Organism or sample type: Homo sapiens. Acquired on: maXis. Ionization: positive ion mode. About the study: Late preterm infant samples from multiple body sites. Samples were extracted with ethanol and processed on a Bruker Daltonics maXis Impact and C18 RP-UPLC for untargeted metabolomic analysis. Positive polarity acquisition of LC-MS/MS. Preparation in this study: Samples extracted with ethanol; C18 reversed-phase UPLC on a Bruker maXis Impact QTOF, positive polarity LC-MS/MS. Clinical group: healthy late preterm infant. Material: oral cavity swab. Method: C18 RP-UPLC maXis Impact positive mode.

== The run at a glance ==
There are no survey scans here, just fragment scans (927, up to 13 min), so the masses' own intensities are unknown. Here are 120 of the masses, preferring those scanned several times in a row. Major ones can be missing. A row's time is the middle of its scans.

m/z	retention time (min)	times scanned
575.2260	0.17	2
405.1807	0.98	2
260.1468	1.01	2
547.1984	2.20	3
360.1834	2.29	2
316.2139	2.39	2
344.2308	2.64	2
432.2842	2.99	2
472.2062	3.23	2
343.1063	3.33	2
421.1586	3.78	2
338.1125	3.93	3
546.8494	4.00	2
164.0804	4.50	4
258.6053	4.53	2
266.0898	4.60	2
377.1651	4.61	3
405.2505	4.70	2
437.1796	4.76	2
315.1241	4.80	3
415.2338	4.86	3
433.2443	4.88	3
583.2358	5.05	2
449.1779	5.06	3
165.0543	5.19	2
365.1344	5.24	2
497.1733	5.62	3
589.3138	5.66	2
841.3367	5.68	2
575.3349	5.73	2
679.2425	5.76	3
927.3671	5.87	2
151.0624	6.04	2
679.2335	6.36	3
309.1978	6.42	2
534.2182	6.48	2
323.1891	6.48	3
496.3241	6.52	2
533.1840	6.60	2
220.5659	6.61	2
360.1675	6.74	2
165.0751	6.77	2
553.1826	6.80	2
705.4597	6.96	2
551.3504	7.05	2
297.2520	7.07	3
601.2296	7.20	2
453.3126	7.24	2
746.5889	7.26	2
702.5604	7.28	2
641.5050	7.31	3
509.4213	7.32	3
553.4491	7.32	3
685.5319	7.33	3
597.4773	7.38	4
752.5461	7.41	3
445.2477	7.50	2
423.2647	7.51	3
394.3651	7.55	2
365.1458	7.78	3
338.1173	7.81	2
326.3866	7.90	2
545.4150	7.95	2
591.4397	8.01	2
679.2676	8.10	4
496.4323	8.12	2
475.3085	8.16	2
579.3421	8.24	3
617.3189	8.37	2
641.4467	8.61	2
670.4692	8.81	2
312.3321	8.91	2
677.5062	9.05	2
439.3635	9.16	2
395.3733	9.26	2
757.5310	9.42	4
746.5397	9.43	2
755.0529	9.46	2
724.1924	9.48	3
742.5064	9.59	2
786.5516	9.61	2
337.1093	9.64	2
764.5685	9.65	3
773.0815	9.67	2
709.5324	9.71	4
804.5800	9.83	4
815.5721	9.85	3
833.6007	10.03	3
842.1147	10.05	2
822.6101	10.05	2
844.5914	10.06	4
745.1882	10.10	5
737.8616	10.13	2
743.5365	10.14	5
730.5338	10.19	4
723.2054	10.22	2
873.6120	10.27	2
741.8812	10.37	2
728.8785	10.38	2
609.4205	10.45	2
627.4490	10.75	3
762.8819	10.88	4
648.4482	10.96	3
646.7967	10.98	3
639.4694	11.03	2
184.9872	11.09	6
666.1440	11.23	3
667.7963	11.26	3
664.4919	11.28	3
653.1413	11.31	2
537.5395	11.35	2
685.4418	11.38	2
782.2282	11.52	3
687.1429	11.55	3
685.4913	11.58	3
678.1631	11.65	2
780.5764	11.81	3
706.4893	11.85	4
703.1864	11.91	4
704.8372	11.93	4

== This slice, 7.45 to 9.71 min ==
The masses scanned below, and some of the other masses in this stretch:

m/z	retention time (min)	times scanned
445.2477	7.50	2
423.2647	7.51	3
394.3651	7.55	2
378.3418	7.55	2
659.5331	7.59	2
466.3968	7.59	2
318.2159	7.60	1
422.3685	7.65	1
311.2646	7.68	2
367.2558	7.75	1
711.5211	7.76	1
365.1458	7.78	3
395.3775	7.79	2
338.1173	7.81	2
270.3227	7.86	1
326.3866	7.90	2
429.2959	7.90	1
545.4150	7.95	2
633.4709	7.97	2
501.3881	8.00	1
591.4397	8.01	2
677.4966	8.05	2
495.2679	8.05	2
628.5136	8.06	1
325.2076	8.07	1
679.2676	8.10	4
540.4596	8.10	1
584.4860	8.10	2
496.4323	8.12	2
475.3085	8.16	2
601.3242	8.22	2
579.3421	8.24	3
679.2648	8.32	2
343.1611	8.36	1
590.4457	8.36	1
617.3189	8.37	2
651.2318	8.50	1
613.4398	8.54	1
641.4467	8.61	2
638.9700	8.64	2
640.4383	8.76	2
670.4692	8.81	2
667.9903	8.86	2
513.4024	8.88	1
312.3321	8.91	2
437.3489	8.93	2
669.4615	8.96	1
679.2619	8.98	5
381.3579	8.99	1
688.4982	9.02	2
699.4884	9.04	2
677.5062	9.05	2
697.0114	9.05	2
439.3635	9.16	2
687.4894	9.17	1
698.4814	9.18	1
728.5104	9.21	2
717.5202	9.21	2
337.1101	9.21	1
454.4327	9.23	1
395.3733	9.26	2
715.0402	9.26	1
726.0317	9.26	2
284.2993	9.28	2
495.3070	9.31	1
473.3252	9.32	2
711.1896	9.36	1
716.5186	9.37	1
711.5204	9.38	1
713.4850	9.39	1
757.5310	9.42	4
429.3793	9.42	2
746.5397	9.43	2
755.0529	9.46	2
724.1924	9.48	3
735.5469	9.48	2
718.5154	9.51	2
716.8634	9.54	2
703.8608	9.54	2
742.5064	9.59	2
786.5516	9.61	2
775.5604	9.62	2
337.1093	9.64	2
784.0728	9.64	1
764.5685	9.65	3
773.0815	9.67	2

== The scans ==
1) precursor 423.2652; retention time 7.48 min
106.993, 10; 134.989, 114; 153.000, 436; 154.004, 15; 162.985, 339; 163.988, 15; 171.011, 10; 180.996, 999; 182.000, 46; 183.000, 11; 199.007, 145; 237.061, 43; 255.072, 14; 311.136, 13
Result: Candidate ion formulas, none certain: C23H39N2O3S+, score 0.09.

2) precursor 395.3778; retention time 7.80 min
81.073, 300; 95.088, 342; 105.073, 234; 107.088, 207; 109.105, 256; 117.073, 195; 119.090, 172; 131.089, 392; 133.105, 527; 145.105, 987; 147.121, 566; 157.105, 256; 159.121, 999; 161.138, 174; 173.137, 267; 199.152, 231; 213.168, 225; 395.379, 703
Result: Not annotated.

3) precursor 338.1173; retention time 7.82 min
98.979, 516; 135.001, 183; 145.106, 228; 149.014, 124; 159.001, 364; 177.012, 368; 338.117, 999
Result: Candidate ion formulas, none certain: C15H20N3O4S+, score 0.65. The first would be C15H19N3O4S as [M+H]+.

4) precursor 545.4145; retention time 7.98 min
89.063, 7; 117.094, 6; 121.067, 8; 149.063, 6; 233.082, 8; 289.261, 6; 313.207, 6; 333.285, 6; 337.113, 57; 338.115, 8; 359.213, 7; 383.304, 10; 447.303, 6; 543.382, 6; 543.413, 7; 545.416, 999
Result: Ion formula probably C32H58NaO5+. Another ion of the same compound would help confirm this.

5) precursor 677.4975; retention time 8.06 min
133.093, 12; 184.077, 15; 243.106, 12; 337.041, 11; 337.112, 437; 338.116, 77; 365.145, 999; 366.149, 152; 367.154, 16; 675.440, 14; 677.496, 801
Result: Ion formula probably C38H70NaO8+. Another ion of the same compound would help confirm this. Some main peaks are unassigned, so the spectrum may be mixed.

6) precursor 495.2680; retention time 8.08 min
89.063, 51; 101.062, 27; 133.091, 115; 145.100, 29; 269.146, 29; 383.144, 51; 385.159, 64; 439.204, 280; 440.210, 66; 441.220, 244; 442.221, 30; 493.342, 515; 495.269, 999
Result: Ion formula probably C30H40O4P+. This scan alone may not settle the call.

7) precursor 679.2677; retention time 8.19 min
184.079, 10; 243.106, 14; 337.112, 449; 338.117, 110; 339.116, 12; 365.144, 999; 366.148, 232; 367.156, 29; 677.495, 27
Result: Candidate ion formulas, none certain: C33H43O15+, score 0.09.

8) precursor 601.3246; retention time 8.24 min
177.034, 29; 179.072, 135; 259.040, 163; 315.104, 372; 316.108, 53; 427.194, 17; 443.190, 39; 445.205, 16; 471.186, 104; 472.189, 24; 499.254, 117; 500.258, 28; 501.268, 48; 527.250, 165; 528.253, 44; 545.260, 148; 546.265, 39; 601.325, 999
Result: Candidate ion formulas, none certain: C30H49O12+, score 0.26. Precursor loses C4H8 to 545.260.

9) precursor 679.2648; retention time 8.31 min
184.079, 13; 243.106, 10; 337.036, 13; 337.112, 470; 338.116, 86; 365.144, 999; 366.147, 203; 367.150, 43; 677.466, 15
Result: Candidate ion formulas, none certain: C33H43O15+, score 0.26.

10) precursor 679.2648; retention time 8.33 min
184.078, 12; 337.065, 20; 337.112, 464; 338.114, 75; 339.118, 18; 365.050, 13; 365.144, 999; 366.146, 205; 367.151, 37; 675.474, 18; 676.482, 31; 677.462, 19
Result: Candidate ion formulas, none certain: C33H43O15+, score 0.23.

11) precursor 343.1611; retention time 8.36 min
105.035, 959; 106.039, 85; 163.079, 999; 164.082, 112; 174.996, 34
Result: Candidate ion formulas, none certain: C18H23N4OS+, score 0.09.

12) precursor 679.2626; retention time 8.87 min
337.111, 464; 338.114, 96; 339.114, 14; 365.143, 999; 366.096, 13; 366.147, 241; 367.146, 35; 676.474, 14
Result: Candidate ion formulas, none certain: C33H43O15+, score 0.24.

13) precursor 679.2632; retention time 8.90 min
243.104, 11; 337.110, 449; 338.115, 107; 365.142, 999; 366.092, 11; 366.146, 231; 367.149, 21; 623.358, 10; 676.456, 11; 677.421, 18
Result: Candidate ion formulas, none certain: C33H43O15+, score 0.22.

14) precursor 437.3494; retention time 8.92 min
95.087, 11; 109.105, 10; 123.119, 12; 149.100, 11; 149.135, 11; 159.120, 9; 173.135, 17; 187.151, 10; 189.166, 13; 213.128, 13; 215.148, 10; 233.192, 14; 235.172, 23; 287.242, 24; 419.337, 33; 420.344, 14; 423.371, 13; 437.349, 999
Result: Precursor loses H2O to 419.337. Fragments with one fitting formula: 95.087 C7H11+.

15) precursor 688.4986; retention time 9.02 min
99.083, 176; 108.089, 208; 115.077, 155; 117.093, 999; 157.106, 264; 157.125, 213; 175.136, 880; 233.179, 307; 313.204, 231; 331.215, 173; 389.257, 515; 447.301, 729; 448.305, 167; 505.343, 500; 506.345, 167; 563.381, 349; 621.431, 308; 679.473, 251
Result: Ion formula probably C37H70NO10+. Another ion of the same compound would help confirm this. (p = 0.74).
Peak assignments: m/z 115.077 C6H11O2+; m/z 117.093 C6H13O2+; m/z 157.125 C9H17O2+; m/z 331.215 C17H31O6+; m/z 389.257 C20H37O7+; m/z 447.301 C23H43O8+; m/z 505.343 C26H49O9+; m/z 563.381 C29H55O10+

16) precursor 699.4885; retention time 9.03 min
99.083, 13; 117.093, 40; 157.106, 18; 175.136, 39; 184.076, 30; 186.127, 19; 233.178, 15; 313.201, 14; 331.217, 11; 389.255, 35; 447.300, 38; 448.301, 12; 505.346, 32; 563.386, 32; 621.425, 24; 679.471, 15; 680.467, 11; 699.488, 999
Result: Fragments with one fitting formula: 99.083 C6H11O+.

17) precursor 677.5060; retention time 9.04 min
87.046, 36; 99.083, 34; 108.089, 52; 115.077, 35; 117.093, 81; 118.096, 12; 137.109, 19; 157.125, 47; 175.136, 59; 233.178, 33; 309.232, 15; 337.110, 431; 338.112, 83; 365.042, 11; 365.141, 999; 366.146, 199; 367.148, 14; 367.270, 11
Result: Ion formula probably C37H70N2NaO7+. This scan alone may not settle the call.

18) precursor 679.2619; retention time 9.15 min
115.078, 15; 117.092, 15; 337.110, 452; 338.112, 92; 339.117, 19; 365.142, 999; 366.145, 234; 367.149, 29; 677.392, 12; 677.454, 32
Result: Candidate ion formulas, none certain: C33H43O15+, score 0.44.

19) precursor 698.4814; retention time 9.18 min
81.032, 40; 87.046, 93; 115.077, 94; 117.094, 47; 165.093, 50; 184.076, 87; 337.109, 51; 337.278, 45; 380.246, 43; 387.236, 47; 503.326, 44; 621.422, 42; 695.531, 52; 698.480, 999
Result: A weak lead: PC 30:4, C38H68NO8P, [M+H]+. This scan alone may not settle the call. (p = 0.67).
Peak assignments: m/z 81.032 C5H5O+; m/z 87.046 C4H7O2+; m/z 115.077 C6H11O2+; m/z 165.093 C10H13O2+; m/z 380.246 C21H34NO5+; m/z 698.480 C38H69NO8P+ precursor

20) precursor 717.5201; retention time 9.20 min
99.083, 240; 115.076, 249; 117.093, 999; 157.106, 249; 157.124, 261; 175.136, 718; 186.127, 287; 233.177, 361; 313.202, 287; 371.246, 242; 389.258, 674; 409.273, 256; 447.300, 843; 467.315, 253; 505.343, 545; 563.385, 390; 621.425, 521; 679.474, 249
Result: Candidate ion formulas, none certain: C40H69N4O7+, score 0.09. Fragments with one fitting formula: 117.093 C6H13O2+.

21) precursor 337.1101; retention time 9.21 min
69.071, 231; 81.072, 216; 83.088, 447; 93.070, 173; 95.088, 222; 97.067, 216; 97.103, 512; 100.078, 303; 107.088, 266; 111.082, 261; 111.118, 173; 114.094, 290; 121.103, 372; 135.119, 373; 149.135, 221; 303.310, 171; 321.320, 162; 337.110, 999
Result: Fragments with one fitting formula: 149.135 C11H17+, 135.119 C10H15+, 121.103 C9H13+, 111.118 C8H15+, 97.103 C7H13+, 95.088 C7H11+, 69.071 C5H9+.

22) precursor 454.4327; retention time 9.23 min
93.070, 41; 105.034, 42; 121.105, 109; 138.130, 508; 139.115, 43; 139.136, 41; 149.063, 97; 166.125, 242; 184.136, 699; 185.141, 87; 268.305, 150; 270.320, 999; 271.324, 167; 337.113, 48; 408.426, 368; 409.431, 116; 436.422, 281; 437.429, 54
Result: Precursor loses H2O to 436.422, CH2O2 to 408.426. Fragments with one fitting formula: 138.130 C9H16N+.

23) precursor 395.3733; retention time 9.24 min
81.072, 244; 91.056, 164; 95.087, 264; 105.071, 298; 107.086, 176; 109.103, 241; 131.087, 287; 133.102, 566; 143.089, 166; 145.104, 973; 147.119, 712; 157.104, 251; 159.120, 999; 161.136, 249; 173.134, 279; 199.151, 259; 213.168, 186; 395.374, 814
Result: Fragments with one fitting formula: 109.103 C8H13+, 107.086 C8H11+, 95.087 C7H11+, 81.072 C6H9+.

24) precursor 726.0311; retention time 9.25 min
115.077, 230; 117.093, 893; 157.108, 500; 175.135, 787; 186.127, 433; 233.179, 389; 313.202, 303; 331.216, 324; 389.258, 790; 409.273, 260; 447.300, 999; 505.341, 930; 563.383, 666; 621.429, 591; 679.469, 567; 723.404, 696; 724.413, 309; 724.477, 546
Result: Fragments with one fitting formula: 115.077 C6H11O2+.

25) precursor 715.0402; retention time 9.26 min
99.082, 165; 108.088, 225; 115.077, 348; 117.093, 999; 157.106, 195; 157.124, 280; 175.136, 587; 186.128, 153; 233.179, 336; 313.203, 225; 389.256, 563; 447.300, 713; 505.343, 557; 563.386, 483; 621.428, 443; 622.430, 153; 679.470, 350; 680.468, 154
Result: Fragments with one fitting formula: 157.124 C9H17O2+, 117.093 C6H13O2+, 99.082 C6H11O+.

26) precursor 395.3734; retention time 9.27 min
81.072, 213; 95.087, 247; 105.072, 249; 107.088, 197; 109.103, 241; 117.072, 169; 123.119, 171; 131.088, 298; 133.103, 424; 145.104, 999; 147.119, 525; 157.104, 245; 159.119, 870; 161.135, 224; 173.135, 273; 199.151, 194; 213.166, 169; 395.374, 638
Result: Fragments with one fitting formula: 123.119 C9H15+, 109.103 C8H13+, 107.088 C8H11+, 95.087 C7H11+, 81.072 C6H9+.

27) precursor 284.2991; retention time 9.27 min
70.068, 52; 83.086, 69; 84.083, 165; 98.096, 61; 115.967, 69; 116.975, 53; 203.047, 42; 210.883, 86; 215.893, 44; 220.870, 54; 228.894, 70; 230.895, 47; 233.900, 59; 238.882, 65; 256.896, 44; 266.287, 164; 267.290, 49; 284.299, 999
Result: Reads as inorganic or metal-containing ion. This scan alone may not settle the call. (p = 0.78)

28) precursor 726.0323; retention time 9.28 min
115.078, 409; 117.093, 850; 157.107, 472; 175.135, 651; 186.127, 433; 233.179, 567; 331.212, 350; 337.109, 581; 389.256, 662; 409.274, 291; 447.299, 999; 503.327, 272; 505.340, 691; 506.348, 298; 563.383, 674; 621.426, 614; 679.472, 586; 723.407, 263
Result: Fragments with one fitting formula: 115.078 C6H11O2+.

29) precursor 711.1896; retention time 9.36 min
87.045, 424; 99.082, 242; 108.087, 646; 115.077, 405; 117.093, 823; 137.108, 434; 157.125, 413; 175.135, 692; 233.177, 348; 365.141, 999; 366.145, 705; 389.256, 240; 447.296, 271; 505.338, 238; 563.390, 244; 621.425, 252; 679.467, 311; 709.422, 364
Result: Fragments with one fitting formula: 157.125 C9H17O2+, 87.045 C4H7O2+.

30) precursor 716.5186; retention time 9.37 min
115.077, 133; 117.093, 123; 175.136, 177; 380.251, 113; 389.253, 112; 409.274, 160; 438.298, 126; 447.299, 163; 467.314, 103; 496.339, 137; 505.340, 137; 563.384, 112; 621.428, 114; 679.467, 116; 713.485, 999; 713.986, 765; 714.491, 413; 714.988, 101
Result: Ion formula probably C39H75NO8P+. This scan alone may not settle the call. Some main peaks are unassigned, so the spectrum may be mixed.

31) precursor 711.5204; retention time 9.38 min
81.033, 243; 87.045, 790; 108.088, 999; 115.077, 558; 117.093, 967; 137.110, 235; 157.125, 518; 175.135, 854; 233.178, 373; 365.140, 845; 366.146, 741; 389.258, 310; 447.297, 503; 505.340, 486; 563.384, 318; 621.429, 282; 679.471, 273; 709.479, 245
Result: Fragments with one fitting formula: 137.110 C8H13N2+, 87.045 C4H7O2+.

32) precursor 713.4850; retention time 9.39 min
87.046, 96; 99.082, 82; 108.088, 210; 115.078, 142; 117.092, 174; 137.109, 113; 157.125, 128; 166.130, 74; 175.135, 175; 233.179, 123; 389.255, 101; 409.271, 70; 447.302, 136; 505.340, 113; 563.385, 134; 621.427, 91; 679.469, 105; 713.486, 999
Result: Fragments with one fitting formula: 157.125 C9H17O2+, 137.109 C8H13N2+, 115.078 C6H11O2+, 87.046 C4H7O2+.

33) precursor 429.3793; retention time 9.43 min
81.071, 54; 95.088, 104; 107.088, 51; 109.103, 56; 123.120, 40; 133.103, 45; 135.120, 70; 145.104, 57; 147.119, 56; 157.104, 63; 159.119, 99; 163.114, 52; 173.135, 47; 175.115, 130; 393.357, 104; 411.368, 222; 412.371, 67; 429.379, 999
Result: [M+H]+ of C29H48O2; a weak lead is CCC(CCC(C)C1CCC2C3C(=O)C=C4CC(O)CCC4(C)C3CCC12C)C(C)C or something close to it. (p = 0.51). Class: Steroids and steroid derivatives.
Peak assignments: m/z 81.071 C6H9+; m/z 95.088 C7H11+; m/z 107.088 C8H11+; m/z 109.103 C8H13+; m/z 133.103 C10H13+; m/z 147.119 C11H15+; m/z 157.104 C12H13+; m/z 159.119 C12H15+; m/z 163.114 C11H15O+; m/z 173.135 C13H17+; m/z 393.357 C29H45+ loss of 2 H2O; m/z 411.368 C29H47O+ loss of H2O; m/z 429.379 C29H49O2+ precursor
Chance of each structure for C29H48O2 [M+H]+: 24% CCC(CCC(C)C1CCC2C3C(=O)C=C4CC(O)CCC4(C)C3CCC12C)C(C)C; 10% 6alpha-hydroxystigmast-4-en-3-one, CCC(CCC(C)C1CCC2C3CC(O)C4=CC(=O)CCC4(C)C3CCC12C)C(C)C; 5% CCC(CCC(C)C1CCC2C3C(C=O)=C4CC(O)CCC4(C)C3CCC12C)C(C)C; 61% none of these

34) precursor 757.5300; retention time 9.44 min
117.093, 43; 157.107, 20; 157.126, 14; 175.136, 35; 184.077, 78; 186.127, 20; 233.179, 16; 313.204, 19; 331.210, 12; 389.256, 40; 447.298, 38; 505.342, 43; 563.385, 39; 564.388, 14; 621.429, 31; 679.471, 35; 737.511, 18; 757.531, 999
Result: Ion formula probably C42H75N2NaO6P+. Another ion of the same compound would help confirm this. (p = 0.85).
Peak assignments: m/z 117.093 C6H13O2+; m/z 184.077 C12H10NO+; m/z 757.531 C42H75N2NaO6P+ precursor

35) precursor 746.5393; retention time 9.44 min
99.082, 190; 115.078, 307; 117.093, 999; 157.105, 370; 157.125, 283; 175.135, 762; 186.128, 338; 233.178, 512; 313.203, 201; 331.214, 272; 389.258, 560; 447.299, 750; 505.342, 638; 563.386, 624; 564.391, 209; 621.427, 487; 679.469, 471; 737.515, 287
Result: Candidate ion formulas, none certain: C40H76NO11+, score 0.18. Fragments with one fitting formula: 117.093 C6H13O2+, 115.078 C6H11O2+, 99.082 C6H11O+.

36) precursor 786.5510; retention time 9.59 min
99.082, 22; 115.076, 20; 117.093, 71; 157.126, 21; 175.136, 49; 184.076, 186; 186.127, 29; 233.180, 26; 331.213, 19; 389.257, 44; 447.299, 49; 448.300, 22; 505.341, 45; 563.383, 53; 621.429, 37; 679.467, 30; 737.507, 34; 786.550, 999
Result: Ion formula probably C44H78NNaO7P+. Another ion of the same compound would help confirm this. (p = 0.72).
Peak assignments: m/z 99.082 C6H11O+; m/z 115.076 C6H11O2+; m/z 117.093 C6H13O2+; m/z 786.550 C44H78NNaO7P+ precursor

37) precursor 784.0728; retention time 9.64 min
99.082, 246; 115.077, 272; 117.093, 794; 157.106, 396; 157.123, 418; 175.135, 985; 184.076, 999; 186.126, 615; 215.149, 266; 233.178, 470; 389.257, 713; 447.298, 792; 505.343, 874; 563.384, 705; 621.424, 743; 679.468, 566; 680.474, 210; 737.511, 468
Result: Fragments with one fitting formula: 115.077 C6H11O2+.

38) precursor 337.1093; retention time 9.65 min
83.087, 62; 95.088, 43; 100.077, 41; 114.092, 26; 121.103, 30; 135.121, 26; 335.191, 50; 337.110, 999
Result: Ion formula probably C18H18NaO5+. This scan alone may not settle the call.

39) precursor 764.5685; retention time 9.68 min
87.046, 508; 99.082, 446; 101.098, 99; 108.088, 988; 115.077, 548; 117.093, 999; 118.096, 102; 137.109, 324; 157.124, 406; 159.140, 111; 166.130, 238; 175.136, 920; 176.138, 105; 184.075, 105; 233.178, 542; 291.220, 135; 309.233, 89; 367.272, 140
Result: A weak lead: PC O-36:6, C44H78NO7P, [M+H]+. This scan alone may not settle the call. (p = 0.63).
Peak assignments: m/z 87.046 C4H7O2+; m/z 99.082 C6H11O+; m/z 101.098 C6H13O+; m/z 115.077 C6H11O2+; m/z 117.093 C6H13O2+; m/z 157.124 C9H17O2+; m/z 159.140 C9H19O2+

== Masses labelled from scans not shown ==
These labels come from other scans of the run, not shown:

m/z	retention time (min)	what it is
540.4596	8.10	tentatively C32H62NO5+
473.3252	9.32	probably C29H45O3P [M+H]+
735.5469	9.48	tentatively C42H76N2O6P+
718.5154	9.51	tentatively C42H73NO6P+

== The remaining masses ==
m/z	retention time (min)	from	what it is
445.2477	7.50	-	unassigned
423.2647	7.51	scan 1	unassigned
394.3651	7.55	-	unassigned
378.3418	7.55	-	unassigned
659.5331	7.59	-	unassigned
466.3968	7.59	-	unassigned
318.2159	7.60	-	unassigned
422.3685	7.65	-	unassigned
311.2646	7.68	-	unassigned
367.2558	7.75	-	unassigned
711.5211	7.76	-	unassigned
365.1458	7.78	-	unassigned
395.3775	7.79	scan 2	unassigned
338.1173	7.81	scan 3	unassigned
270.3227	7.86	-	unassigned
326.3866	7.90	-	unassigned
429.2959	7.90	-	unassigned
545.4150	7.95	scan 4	tentatively C32H58NaO5+
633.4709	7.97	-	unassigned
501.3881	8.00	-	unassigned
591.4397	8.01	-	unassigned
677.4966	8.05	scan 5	tentatively C38H70NaO8+ (the spectrum may be mixed)
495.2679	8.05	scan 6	tentatively C30H40O4P+
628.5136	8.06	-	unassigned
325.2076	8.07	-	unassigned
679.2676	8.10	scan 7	unassigned
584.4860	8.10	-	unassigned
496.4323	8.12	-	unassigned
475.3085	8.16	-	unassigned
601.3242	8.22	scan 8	unassigned
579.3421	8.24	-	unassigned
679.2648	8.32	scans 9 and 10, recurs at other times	unassigned (perhaps background, or a peak's tail)
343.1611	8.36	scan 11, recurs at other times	unassigned (perhaps background, or a peak's tail)
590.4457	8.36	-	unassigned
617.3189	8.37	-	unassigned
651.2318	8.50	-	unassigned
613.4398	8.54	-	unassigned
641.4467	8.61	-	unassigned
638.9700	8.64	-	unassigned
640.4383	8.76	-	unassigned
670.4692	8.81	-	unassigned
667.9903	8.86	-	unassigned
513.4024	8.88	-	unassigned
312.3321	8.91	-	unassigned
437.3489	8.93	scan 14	unassigned
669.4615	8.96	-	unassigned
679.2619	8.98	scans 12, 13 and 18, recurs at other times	unassigned (perhaps background, or a peak's tail)
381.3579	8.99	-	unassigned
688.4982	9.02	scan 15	tentatively C37H70NO10+
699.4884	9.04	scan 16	unassigned
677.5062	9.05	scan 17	tentatively C37H70N2NaO7+
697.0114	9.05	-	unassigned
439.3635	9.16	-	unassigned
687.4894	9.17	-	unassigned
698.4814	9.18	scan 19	tentatively PC 30:4, C38H68NO8P [M+H]+
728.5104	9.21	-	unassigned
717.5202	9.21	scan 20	unassigned
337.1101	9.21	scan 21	unassigned
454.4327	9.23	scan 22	unassigned
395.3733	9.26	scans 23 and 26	unassigned
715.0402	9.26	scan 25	unassigned
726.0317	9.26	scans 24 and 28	unassigned
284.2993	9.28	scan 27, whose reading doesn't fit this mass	unassigned
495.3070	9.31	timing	probably [M+Na]+ of the molecule that gives 473.3252 (C29H45O3P)
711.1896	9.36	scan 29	unassigned
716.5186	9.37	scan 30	tentatively C39H75NO8P+ (the spectrum may be mixed)
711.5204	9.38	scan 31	unassigned
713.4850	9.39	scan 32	unassigned
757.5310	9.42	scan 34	tentatively C42H75N2NaO6P+
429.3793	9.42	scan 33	tentatively CCC(CCC(C)C1CCC2C3C(=O)C=C4CC(O)CCC4(C)C3CCC12C)C(C)C or an isomer, C29H48O2 [M+H]+
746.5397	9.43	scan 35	unassigned
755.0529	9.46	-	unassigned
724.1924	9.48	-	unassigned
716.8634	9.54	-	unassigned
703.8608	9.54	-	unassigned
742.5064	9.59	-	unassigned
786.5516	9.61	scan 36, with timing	probably [M+Na]+ of the molecule that gives 764.5685 (tentatively PC O-36:6)
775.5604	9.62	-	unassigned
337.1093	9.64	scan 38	tentatively C18H18NaO5+
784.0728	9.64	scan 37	unassigned
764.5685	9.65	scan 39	tentatively PC O-36:6, C44H78NO7P [M+H]+
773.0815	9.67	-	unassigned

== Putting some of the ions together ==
- At 9.32 min, 2 masses probably come from one molecule, C29H45O3P: 473.3252 [M+H]+ and 495.3070 [M+Na]+.
- At 9.65 min, 2 masses probably come from one molecule, tentatively PC O-36:6 (C44H78NO7P): 764.5685 [M+H]+ and 786.5516 [M+Na]+.